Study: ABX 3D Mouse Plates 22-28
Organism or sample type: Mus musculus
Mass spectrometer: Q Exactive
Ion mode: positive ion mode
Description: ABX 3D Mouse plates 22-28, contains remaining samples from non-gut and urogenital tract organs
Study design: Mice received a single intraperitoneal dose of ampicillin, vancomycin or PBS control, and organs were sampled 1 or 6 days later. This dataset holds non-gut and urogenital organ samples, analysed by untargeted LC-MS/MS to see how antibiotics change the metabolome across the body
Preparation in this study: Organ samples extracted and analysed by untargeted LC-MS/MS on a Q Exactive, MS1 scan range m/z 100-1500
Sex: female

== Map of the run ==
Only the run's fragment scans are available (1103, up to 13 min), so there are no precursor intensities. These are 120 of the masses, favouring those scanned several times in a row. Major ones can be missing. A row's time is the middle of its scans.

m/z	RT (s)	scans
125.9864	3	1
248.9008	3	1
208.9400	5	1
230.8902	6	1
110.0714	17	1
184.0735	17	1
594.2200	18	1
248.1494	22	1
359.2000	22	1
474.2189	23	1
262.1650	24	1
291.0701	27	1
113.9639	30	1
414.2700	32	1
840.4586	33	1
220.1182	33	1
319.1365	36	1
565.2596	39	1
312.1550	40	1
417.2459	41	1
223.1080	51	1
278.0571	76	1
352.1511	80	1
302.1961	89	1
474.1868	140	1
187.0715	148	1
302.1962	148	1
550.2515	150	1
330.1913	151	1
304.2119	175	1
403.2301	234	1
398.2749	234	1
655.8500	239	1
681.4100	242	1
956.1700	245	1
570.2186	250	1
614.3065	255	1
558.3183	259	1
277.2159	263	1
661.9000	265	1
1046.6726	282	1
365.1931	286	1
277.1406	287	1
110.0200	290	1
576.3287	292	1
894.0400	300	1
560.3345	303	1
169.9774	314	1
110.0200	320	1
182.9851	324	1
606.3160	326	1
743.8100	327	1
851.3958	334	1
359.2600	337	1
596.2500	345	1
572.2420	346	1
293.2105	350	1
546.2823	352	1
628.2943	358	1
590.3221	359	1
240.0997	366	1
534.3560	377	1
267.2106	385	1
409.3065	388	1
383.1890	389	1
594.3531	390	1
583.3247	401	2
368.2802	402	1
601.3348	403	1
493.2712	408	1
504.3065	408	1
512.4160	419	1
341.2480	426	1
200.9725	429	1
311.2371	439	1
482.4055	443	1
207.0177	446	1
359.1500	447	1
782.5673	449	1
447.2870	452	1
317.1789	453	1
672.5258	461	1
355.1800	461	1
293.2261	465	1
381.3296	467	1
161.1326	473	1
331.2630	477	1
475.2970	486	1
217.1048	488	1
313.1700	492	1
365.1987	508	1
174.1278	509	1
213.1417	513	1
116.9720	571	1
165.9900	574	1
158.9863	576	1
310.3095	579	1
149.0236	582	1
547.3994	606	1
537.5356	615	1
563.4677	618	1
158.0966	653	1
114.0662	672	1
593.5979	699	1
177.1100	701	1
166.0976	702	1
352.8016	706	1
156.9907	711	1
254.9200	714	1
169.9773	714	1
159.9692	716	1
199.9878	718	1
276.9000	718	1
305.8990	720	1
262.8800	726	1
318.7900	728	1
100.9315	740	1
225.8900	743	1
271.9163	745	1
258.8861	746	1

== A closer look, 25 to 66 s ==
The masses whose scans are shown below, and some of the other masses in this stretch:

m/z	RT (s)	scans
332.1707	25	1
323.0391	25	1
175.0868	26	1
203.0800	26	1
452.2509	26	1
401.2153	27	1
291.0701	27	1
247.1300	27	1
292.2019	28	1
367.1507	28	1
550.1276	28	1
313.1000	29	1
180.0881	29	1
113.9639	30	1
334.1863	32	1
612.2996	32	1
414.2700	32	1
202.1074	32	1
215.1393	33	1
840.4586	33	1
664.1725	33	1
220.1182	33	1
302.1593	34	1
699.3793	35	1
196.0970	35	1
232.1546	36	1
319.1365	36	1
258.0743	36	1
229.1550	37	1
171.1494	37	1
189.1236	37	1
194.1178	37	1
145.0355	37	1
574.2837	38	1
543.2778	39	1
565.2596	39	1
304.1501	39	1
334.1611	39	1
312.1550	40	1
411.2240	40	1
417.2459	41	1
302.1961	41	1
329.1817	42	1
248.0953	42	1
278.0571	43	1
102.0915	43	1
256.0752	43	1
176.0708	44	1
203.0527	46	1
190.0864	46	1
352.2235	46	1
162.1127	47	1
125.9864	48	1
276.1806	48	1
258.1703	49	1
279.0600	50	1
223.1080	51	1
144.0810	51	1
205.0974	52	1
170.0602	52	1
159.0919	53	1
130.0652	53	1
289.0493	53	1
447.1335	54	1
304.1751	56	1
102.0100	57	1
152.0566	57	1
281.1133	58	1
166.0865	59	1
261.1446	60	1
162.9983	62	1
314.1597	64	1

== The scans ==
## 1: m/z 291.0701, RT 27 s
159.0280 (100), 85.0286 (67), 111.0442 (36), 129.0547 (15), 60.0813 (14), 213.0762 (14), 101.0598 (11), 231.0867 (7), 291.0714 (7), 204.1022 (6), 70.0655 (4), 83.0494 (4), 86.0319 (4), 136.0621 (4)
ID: Tentative composition C10H12N4NaO5+.
Assigned peaks:
291.0714 C10H12N4NaO5+ (precursor)
159.0280 C5H4N4NaO+
129.0547 C6H9O3+
111.0442 C6H7O2+
101.0598 C5H9O2+
85.0286 C4H5O2+
70.0655 C4H8N+
Candidates for C10H12N4O5 [M+Na]+, with the chance of each:
Inosine, O=c1nc[nH]c2c1ncn2C1OC(CO)C(O)C1O (16%)
none of these (84%)

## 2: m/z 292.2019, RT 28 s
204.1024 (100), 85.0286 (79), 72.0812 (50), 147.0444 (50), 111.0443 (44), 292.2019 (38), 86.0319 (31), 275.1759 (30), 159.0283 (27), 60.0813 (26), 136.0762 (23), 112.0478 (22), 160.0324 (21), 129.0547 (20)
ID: Ion C16H26N3O2+, likely [M+H]+ of C16H25N3O2; structure open.
Assigned peaks:
292.2019 C16H26N3O2+ (precursor)
275.1759 C16H23N2O2+
204.1024 C12H14NO2+
147.0444 C9H7O2+
136.0762 C8H10NO+
111.0443 C6H7O2+
85.0286 C4H5O2+
72.0812 C4H10N+
60.0813 C3H10N+
Candidates for C16H25N3O2 [M+H]+, with the chance of each:
NCCCCNCCCNC(=O)C=Cc1ccc(O)cc1 (in silico) (6%)
CC(=O)c1cccc(C(=O)NCCCNCCCCN)c1 (in silico) (4%)
NCCCCNCCCNC(=O)C=Cc1cccc(O)c1 (in silico) (4%)
none of these (86%)

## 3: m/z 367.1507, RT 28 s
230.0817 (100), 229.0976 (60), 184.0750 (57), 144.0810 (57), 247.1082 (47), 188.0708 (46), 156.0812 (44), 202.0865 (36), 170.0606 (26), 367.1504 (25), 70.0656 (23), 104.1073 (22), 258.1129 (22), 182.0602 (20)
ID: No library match. Formula: undetermined. Fragments with one fitting formula: 156.0812 C11H10N+, 144.0810 C10H10N+, 104.1073 C5H14NO+, 70.0656 C4H8N+. Possible markers: 104.1073 (choline), 70.0656 (proline immonium).

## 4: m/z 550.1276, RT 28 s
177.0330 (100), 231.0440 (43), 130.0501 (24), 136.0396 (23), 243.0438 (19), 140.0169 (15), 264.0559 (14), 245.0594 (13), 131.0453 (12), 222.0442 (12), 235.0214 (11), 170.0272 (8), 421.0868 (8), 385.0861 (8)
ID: Ion C19H28N5O10S2+, likely [M+H]+ of C19H27N5O10S2; structure open. Likely class: Carboxylic acids and derivatives.
Assigned peaks:
385.0861 C11H21N4O7S2+
170.0272 C7H8NO2S+
140.0169 C6H6NOS+
136.0396 C7H6NO2+
131.0453 C4H7N2O3+
130.0501 C5H8NO3+

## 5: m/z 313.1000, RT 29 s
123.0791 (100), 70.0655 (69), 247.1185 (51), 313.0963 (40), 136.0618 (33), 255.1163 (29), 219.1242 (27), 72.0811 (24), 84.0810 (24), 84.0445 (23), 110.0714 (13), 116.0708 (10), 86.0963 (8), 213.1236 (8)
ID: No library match. Formula: undetermined. Fragments with one fitting formula: 116.0708 C5H10NO2+, 110.0714 C5H8N3+, 86.0963 C5H12N+, 84.0810 C5H10N+, 84.0445 C4H6NO+, 72.0811 C4H10N+, 70.0655 C4H8N+. Possible markers: 84.0810 (lysine or pipecolate immonium), 84.0445 (glutamate or glutamine fragment), 70.0655 (proline immonium).

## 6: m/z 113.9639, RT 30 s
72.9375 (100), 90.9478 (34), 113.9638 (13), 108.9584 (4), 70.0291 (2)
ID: Probably not a sample metabolite as such: iron adduct ion, FeC2H4NO+.

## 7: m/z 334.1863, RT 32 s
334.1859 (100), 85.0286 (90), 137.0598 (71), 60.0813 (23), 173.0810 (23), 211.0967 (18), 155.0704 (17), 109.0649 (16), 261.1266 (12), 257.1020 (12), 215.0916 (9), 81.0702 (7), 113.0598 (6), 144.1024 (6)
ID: A weak lead: CAR 8:1;O3, C15H27NO7, [M+H]+.
Assigned peaks:
334.1859 C15H28NO7+ (precursor)
257.1020 C12H17O6+
215.0916 C10H15O5+
173.0810 C8H13O4+
155.0704 C8H11O3+
144.1024 C7H14NO2+
137.0598 C8H9O2+
113.0598 C6H9O2+
109.0649 C7H9O+
85.0286 C4H5O2+
81.0702 C6H9+
60.0813 C3H10N+

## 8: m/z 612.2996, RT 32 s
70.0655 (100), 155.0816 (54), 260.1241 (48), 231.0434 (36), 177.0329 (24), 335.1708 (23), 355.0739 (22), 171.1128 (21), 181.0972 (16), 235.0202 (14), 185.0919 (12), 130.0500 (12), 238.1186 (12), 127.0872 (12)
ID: Ion C26H42N7O10+, likely [M+H]+ of C26H41N7O10; structure open. Likely class: Polypeptides.
Assigned peaks:
260.1241 C10H18N3O5+
238.1186 C11H16N3O3+
235.0202 C6H7N2O8+
185.0919 C8H13N2O3+
181.0972 C9H13N2O2+
171.1128 C8H15N2O2+
155.0816 C7H11N2O2+
130.0500 C5H8NO3+
127.0872 C6H11N2O+
70.0655 C4H8N+

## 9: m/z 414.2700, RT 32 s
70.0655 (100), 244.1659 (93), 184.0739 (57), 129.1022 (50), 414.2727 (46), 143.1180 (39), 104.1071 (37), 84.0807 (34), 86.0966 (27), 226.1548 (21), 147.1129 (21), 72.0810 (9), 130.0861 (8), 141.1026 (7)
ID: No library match. Formula: undetermined. Fragments with one fitting formula: 147.1129 C6H15N2O2+, 143.1180 C7H15N2O+, 141.1026 C7H13N2O+, 129.1022 C6H13N2O+, 104.1071 C5H14NO+, 86.0966 C5H12N+, 84.0807 C5H10N+, 72.0810 C4H10N+, 70.0655 C4H8N+. Possible markers: 104.1071 (choline), 84.0807 (lysine or pipecolate immonium), 70.0655 (proline immonium).

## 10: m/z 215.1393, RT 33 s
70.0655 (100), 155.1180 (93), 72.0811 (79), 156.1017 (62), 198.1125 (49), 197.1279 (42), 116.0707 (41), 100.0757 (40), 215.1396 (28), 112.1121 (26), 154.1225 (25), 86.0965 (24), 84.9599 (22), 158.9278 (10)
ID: Composition C10H19N2O3+; not identified further. Likely class: Carboxylic acids and derivatives. May be an in-source fragment.
Assigned peaks:
215.1396 C10H19N2O3+ (precursor)
198.1125 C10H16NO3+
197.1279 C10H17N2O2+
156.1017 C8H14NO2+
155.1180 C8H15N2O+
154.1225 C9H16NO+
116.0707 C5H10NO2+
112.1121 C7H14N+
100.0757 C5H10NO+
86.0965 C5H12N+
72.0811 C4H10N+
70.0655 C4H8N+

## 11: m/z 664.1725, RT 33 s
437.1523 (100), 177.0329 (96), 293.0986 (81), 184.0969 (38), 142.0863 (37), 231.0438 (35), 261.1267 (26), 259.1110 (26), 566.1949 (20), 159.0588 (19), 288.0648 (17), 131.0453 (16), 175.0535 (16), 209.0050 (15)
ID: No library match. Formula: undetermined. Losses from the precursor: H3PO4 to 566.1949. Fragments with one fitting formula: 142.0863 C7H12NO2+.

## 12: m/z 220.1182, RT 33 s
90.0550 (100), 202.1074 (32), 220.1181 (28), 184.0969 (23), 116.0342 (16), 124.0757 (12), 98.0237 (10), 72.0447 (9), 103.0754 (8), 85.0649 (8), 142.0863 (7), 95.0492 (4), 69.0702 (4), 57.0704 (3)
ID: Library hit: pantothenic acid; C9H17NO5; [M+H]+; CC(C)(CO)C(O)C(=O)NCCC(=O)O. No standard was run, so an isomer is possible. Class: Organic oxygen compounds / Organooxygen compounds.
Assigned peaks:
220.1181 C9H18NO5+ (precursor)
202.1074 C9H16NO4+
184.0969 C9H14NO3+
142.0863 C7H12NO2+
124.0757 C7H10NO+
116.0342 C4H6NO3+ (*C(=O)NCCC(=O)O)
103.0754 C5H11O2+ (*C(O)C(C)(C)CO)
98.0237 C4H4NO2+
95.0492 C6H7O+
90.0550 C3H8NO2+
85.0649 C5H9O+
72.0447 C3H6NO+
69.0702 C5H9+
57.0704 C4H9+

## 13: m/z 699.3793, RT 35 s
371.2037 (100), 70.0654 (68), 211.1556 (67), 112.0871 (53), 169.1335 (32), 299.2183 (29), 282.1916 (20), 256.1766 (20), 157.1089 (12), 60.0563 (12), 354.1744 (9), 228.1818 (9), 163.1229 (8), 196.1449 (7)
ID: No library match. Formula: undetermined. Fragments with one fitting formula: 163.1229 C10H15N2+, 112.0871 C5H10N3+, 70.0654 C4H8N+. Possible markers: 70.0654 (proline immonium).

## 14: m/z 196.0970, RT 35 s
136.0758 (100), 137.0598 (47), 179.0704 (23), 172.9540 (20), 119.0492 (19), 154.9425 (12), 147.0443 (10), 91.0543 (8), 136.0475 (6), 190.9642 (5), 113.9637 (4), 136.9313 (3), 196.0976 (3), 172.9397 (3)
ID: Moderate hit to Tyrosine methyl ester, COC(=O)C(N)Cc1ccc(O)cc1; C10H13NO3 as [M+H]+. The formula is firmer than the structure. (Organic acids and derivatives / Carboxylic acids and derivatives).
Assigned peaks:
196.0976 C10H14NO3+ (precursor)
179.0704 C10H11O3+
147.0443 C9H7O2+
137.0598 C8H9O2+
136.0758 C8H10NO+
119.0492 C8H7O+
91.0543 C7H7+

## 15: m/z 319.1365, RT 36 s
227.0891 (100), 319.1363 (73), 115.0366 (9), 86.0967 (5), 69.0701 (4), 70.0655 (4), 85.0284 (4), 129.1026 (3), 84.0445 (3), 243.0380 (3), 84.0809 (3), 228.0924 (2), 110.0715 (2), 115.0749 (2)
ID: Ion C12H24NaO8+, likely [M+Na]+ of C12H24O8; structure open. A better scan would help confirm this.
Assigned peaks:
319.1363 C12H24NaO8+ (precursor)
227.0891 C9H16NaO5+
115.0366 C3H8NaO3+

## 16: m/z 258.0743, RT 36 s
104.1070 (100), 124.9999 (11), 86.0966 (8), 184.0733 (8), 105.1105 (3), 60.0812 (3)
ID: Appears at about the same time as scan 12, and together they fit one molecule, C9H17NO5, as [M+H]+ there and [M+K]+ here. Without that clue: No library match. Tentative formulas, best first: C7H17NO7P+, score 0.19. Fragments with one fitting formula: 104.1070 C5H14NO+, 86.0966 C5H12N+. Possible markers: 104.1070 (choline).

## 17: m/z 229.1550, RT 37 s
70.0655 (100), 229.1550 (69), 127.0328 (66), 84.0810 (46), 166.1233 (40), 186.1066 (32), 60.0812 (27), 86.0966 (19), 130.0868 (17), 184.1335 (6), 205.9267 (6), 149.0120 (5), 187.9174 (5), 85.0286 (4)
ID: Ion C11H21N2O3+, likely [M+H]+ of C11H20N2O3; structure open. Likely class: Carboxylic acids and derivatives.
Assigned peaks:
229.1550 C11H21N2O3+ (precursor)
184.1335 C10H18NO2+
166.1233 C10H16NO+
130.0868 C6H12NO2+
86.0966 C5H12N+
85.0286 C4H5O2+
84.0810 C5H10N+
70.0655 C4H8N+
60.0812 C3H10N+

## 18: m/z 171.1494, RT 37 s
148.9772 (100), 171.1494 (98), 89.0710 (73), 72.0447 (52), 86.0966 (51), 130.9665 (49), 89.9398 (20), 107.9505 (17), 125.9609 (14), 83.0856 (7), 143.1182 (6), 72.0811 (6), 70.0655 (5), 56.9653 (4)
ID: Tentative composition C9H19N2O+.

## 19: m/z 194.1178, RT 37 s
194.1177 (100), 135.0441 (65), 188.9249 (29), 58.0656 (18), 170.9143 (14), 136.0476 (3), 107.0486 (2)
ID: [M]+ of C11H16NO2; a weak lead is (4-carboxyphenyl)methyl-trimethylazanium, C[N+](C)(C)Cc1ccc(C(=O)O)cc1 or something close to it. Likely class: Benzene and substituted derivatives.
Assigned peaks:
194.1177 C11H16NO2+ (precursor)
135.0441 C8H7O2+
58.0656 C3H8N+
Candidates for C11H16NO2 [M]+, with the chance of each:
(4-carboxyphenyl)methyl-trimethylazanium, C[N+](C)(C)Cc1ccc(C(=O)O)cc1 (39%)
(3-carboxyphenyl)methyl-trimethylazanium, C[N+](C)(C)Cc1cccc(C(=O)O)c1 (3%)
none of these (58%)

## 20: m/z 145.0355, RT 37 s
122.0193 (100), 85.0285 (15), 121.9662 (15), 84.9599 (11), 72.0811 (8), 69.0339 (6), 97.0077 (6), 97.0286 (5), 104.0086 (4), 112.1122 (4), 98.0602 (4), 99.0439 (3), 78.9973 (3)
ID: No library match. Formula: undetermined. Fragments with one fitting formula: 85.0285 C4H5O2+, 69.0339 C4H5O+.

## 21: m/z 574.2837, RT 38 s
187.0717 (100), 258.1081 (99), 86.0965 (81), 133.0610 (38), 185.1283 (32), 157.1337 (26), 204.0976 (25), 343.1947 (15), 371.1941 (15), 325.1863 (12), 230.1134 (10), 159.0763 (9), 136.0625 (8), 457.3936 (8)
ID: Ion C23H40N7O10+, likely [M+H]+ of C23H39N7O10; structure open. Likely class: Carboxylic acids and derivatives.
Assigned peaks:
343.1947 C10H27N6O7+
258.1081 C10H16N3O5+
230.1134 C9H16N3O4+
204.0976 C7H14N3O4+
187.0717 C7H11N2O4+
185.1283 C9H17N2O2+
159.0763 C6H11N2O3+
157.1337 C8H17N2O+
136.0625 C5H6N5+
133.0610 C4H9N2O3+
86.0965 C5H12N+

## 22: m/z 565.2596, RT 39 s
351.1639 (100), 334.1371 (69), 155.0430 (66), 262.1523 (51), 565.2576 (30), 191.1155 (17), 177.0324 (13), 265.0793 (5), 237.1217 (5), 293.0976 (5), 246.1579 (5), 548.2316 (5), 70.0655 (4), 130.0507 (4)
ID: Ion C23H38N6NaO9+, likely [M+Na]+ of C23H38N6O9; structure open. Likely class: Polypeptides. Another ion of the same compound would help confirm this.
Assigned peaks:
565.2576 C23H38N6NaO9+ (precursor)
548.2316 C23H35N5NaO9+
246.1579 C12H21N3NaO+
237.1217 C10H18N2NaO3+
191.1155 C9H16N2NaO+
155.0430 C4H8N2NaO3+
70.0655 C4H8N+

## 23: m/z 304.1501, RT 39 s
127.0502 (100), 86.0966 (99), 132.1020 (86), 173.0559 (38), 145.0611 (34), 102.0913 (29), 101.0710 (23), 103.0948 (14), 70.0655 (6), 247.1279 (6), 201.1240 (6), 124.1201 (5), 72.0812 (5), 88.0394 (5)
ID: Ion C12H22N3O6+, likely [M+H]+ of C12H21N3O6; structure open.
Assigned peaks:
201.1240 C9H17N2O3+
173.0559 C6H9N2O4+
145.0611 C5H9N2O3+
132.1020 C6H14NO2+
127.0502 C5H7N2O2+
102.0913 C5H12NO+
101.0710 C4H9N2O+
88.0394 C3H6NO2+
86.0966 C5H12N+
72.0812 C4H10N+
70.0655 C4H8N+
Candidates for C12H21N3O6 [M+H]+, with the chance of each:
Gly-Asp-Leu, CC(C)CC(NC(=O)C(CC(=O)O)NC(=O)CN)C(=O)O (11%)
Gly-Asp-Ile, CCC(C)C(NC(=O)C(CC(=O)O)NC(=O)CN)C(=O)O (11%)
none of these (78%)

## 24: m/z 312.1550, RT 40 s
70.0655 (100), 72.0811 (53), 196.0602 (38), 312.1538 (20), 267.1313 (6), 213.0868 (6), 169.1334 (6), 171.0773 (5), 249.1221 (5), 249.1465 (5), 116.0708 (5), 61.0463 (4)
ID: Composition C14H22N3O5+; not identified further. Another ion of the same compound would help confirm this.
Assigned peaks:
312.1538 C14H22N3O5+ (precursor)
213.0868 C9H13N2O4+
196.0602 C9H10NO4+
171.0773 C7H11N2O3+
169.1334 C9H17N2O+
116.0708 C5H10NO2+
72.0811 C4H10N+
70.0655 C4H8N+

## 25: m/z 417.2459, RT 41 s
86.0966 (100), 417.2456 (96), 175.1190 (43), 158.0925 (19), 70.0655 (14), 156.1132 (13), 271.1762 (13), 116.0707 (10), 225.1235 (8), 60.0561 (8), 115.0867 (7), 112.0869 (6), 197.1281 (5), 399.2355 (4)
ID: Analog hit: isoleucylarginine | CCC(C)C(N)C(=O)NC(CCCN=C(N)N)C(=O)O | [M+H]+ | delta +129.0426 | +C5H7NO3. That gives C17H32N6O6 ([M+H]+). Suggests a glutamyl residue added. The scaffold is a hypothesis.
Assigned peaks:
417.2456 C17H33N6O6+ (precursor)
399.2355 C17H31N6O5+
271.1762 C12H23N4O3+
175.1190 C6H15N4O2+
158.0925 C6H12N3O2+
156.1132 C7H14N3O+
116.0707 C5H10NO2+
115.0867 C5H11N2O+
112.0869 C5H10N3+
86.0966 C5H12N+
70.0655 C4H8N+

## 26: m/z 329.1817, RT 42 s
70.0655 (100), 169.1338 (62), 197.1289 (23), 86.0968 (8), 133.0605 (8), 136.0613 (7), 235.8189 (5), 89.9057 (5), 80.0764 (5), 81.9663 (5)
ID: Ion C14H25N4O5+, likely [M+H]+ of C14H24N4O5; structure open.
Assigned peaks:
197.1289 C10H17N2O2+
169.1338 C9H17N2O+
136.0613 C4H10NO4+
133.0605 C4H9N2O3+
86.0968 C5H12N+
70.0655 C4H8N+
Candidates for C14H24N4O5 [M+H]+, with the chance of each:
Pro-Val-Asn, CC(C)C(NC(=O)C1CCCN1)C(=O)NC(CC(N)=O)C(=O)O (48%)
none of these (52%)

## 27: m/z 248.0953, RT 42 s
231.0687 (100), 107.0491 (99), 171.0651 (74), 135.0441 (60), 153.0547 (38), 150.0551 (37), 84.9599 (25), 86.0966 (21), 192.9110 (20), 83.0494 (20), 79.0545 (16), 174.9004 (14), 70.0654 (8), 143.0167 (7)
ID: Composition C10H18NO4S+; not identified further.
Assigned peaks:
231.0687 C10H15O4S+
171.0651 C8H11O4+
153.0547 C8H9O3+
150.0551 C8H8NO2+
143.0167 C6H7O2S+
135.0441 C8H7O2+
107.0491 C7H7O+
83.0494 C5H7O+
79.0545 C6H7+

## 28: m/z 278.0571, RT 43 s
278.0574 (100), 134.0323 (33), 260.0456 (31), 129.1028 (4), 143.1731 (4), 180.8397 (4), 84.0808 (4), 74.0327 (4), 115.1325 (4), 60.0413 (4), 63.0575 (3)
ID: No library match. Tentative formulas, best first: C10H13N3NaO3S+, score 0.13. Losses from the precursor: H2O to 260.0456.

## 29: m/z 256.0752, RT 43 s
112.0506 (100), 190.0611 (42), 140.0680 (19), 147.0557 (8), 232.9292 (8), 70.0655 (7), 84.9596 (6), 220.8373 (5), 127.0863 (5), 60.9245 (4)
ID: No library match. Tentative formulas, best first: C10H14N3O3S+, score 0.89. Under C10H14N3O3S+: fragment formulas: 190.0611 C9H8N3O2+, 147.0557 C8H7N2O+, 127.0863 C6H11N2O+, 112.0506 C4H6N3O+, 70.0655 C4H8N+.

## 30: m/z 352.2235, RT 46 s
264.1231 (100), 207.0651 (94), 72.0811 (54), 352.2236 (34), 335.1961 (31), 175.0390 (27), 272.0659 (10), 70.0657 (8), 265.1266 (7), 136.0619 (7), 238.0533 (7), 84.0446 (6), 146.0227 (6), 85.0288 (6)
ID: Ion C18H30N3O4+, likely [M+H]+ of C18H29N3O4; structure open.
Assigned peaks:
352.2236 C18H30N3O4+ (precursor)
335.1961 C18H27N2O4+
264.1231 C14H18NO4+
207.0651 C11H11O4+
175.0390 C10H7O3+
85.0288 C4H5O2+
84.0446 C4H6NO+
72.0811 C4H10N+
70.0657 C4H8N+
Candidates for C18H29N3O4 [M+H]+, with the chance of each:
COc1cc(C=CC(=O)NCCCCNCCCN)cc(OC)c1O (19%)
COc1cc(C=CC(=O)NCCCNCCCCN)cc(OC)c1O (in silico) (14%)
none of these (67%)

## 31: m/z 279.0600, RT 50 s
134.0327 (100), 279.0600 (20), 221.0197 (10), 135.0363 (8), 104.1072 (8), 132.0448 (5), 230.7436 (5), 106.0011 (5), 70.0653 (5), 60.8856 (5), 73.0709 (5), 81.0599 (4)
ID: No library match. Tentative formulas, best first: C12H11N2O6+, score 0.28.

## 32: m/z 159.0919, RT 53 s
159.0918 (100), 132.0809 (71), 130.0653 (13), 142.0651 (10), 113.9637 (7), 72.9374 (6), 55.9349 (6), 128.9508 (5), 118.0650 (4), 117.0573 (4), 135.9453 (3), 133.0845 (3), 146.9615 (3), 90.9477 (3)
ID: Composition C10H11N2+; not identified further.
Assigned peaks:
159.0918 C10H11N2+ (precursor)
142.0651 C10H8N+
132.0809 C9H10N+
130.0653 C9H8N+
118.0650 C8H8N+

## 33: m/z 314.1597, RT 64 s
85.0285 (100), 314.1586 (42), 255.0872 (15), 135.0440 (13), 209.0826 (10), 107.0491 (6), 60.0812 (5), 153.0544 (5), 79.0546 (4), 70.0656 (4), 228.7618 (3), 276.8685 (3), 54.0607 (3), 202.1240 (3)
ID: Composition C15H24NO6+; not identified further. Likely class: Fatty Acyls.
Assigned peaks:
314.1586 C15H24NO6+ (precursor)
255.0872 C12H15O6+
153.0544 C8H9O3+
135.0440 C8H7O2+
107.0491 C7H7O+
85.0285 C4H5O2+
60.0812 C3H10N+

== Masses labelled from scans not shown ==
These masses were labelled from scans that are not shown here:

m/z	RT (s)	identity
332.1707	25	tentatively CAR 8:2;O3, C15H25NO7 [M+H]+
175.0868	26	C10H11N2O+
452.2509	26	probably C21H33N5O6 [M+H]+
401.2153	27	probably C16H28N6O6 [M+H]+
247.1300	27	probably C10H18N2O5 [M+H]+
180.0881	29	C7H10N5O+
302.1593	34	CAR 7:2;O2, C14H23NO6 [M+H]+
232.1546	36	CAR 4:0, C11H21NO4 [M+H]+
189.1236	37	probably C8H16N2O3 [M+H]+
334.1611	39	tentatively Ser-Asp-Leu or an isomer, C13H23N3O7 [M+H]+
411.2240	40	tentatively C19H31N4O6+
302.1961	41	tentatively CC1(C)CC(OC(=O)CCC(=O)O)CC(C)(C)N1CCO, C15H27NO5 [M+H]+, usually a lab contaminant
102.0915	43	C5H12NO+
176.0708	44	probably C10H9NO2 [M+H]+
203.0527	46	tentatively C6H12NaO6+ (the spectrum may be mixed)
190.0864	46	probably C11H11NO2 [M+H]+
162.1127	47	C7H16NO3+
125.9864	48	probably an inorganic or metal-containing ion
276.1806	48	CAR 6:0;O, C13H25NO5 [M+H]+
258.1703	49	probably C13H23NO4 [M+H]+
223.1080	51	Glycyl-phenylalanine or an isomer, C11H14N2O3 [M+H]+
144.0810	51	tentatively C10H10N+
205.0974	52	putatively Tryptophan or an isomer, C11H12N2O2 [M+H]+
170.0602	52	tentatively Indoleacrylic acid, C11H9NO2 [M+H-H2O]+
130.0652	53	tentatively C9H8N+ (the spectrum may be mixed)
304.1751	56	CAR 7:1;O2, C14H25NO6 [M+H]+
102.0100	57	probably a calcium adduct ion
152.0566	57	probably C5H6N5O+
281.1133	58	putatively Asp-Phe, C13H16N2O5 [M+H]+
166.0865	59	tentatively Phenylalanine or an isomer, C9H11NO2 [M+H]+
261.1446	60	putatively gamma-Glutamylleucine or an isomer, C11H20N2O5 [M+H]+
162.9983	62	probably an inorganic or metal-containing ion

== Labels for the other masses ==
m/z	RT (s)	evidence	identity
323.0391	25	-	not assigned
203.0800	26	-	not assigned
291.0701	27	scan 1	tentatively C10H12N4NaO5+
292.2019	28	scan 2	probably C16H25N3O2 [M+H]+
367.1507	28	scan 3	not assigned
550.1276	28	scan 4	probably C19H27N5O10S2 [M+H]+
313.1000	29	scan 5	not assigned
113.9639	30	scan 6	probably an iron adduct ion
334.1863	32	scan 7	tentatively CAR 8:1;O3, C15H27NO7 [M+H]+
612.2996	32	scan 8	probably C26H41N7O10 [M+H]+
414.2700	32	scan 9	not assigned
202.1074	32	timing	probably [M+H-H2O]+ of the molecule that gives 220.1182 (putatively pantothenic acid)
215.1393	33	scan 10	C10H19N2O3+
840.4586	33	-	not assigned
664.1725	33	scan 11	not assigned
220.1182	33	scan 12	putatively pantothenic acid, C9H17NO5 [M+H]+
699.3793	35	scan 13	not assigned
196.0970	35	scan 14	tentatively Tyrosine methyl ester or an isomer, C10H13NO3 [M+H]+
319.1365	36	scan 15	probably C12H24O8 [M+Na]+
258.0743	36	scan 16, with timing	probably [M+K]+ of the molecule that gives 220.1182 (putatively pantothenic acid)
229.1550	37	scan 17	probably C11H20N2O3 [M+H]+
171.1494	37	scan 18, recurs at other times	tentatively C9H19N2O+ (perhaps background, or a peak's tail)
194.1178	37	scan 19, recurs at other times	tentatively (4-carboxyphenyl)methyl-trimethylazanium or an isomer, C11H16NO2 [M]+, usually a lab contaminant (perhaps background, or a peak's tail)
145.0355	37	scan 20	not assigned
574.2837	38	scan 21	probably C23H39N7O10 [M+H]+
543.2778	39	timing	probably [M+H]+ of the molecule that gives 565.2596 (C23H38N6O9)
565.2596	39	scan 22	probably C23H38N6O9 [M+Na]+
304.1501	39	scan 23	probably C12H21N3O6 [M+H]+
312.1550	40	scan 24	probably C14H22N3O5+
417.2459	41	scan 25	probably C17H32N6O6 [M+H]+
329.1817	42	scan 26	probably C14H24N4O5 [M+H]+
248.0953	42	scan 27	C10H18NO4S+
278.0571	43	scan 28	not assigned
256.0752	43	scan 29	not assigned
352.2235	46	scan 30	probably C18H29N3O4 [M+H]+
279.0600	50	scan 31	not assigned
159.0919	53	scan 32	C10H11N2+
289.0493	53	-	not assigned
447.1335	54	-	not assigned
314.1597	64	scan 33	C15H24NO6+

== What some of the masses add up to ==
- At 33 s, 3 masses probably come from one molecule, putatively pantothenic acid (C9H17NO5): 220.1182 [M+H]+, 258.0743 [M+K]+ and 202.1074 [M+H-H2O]+.
- At 39 s, 2 masses probably come from one molecule, C23H38N6O9: 565.2596 [M+Na]+ and 543.2778 [M+H]+.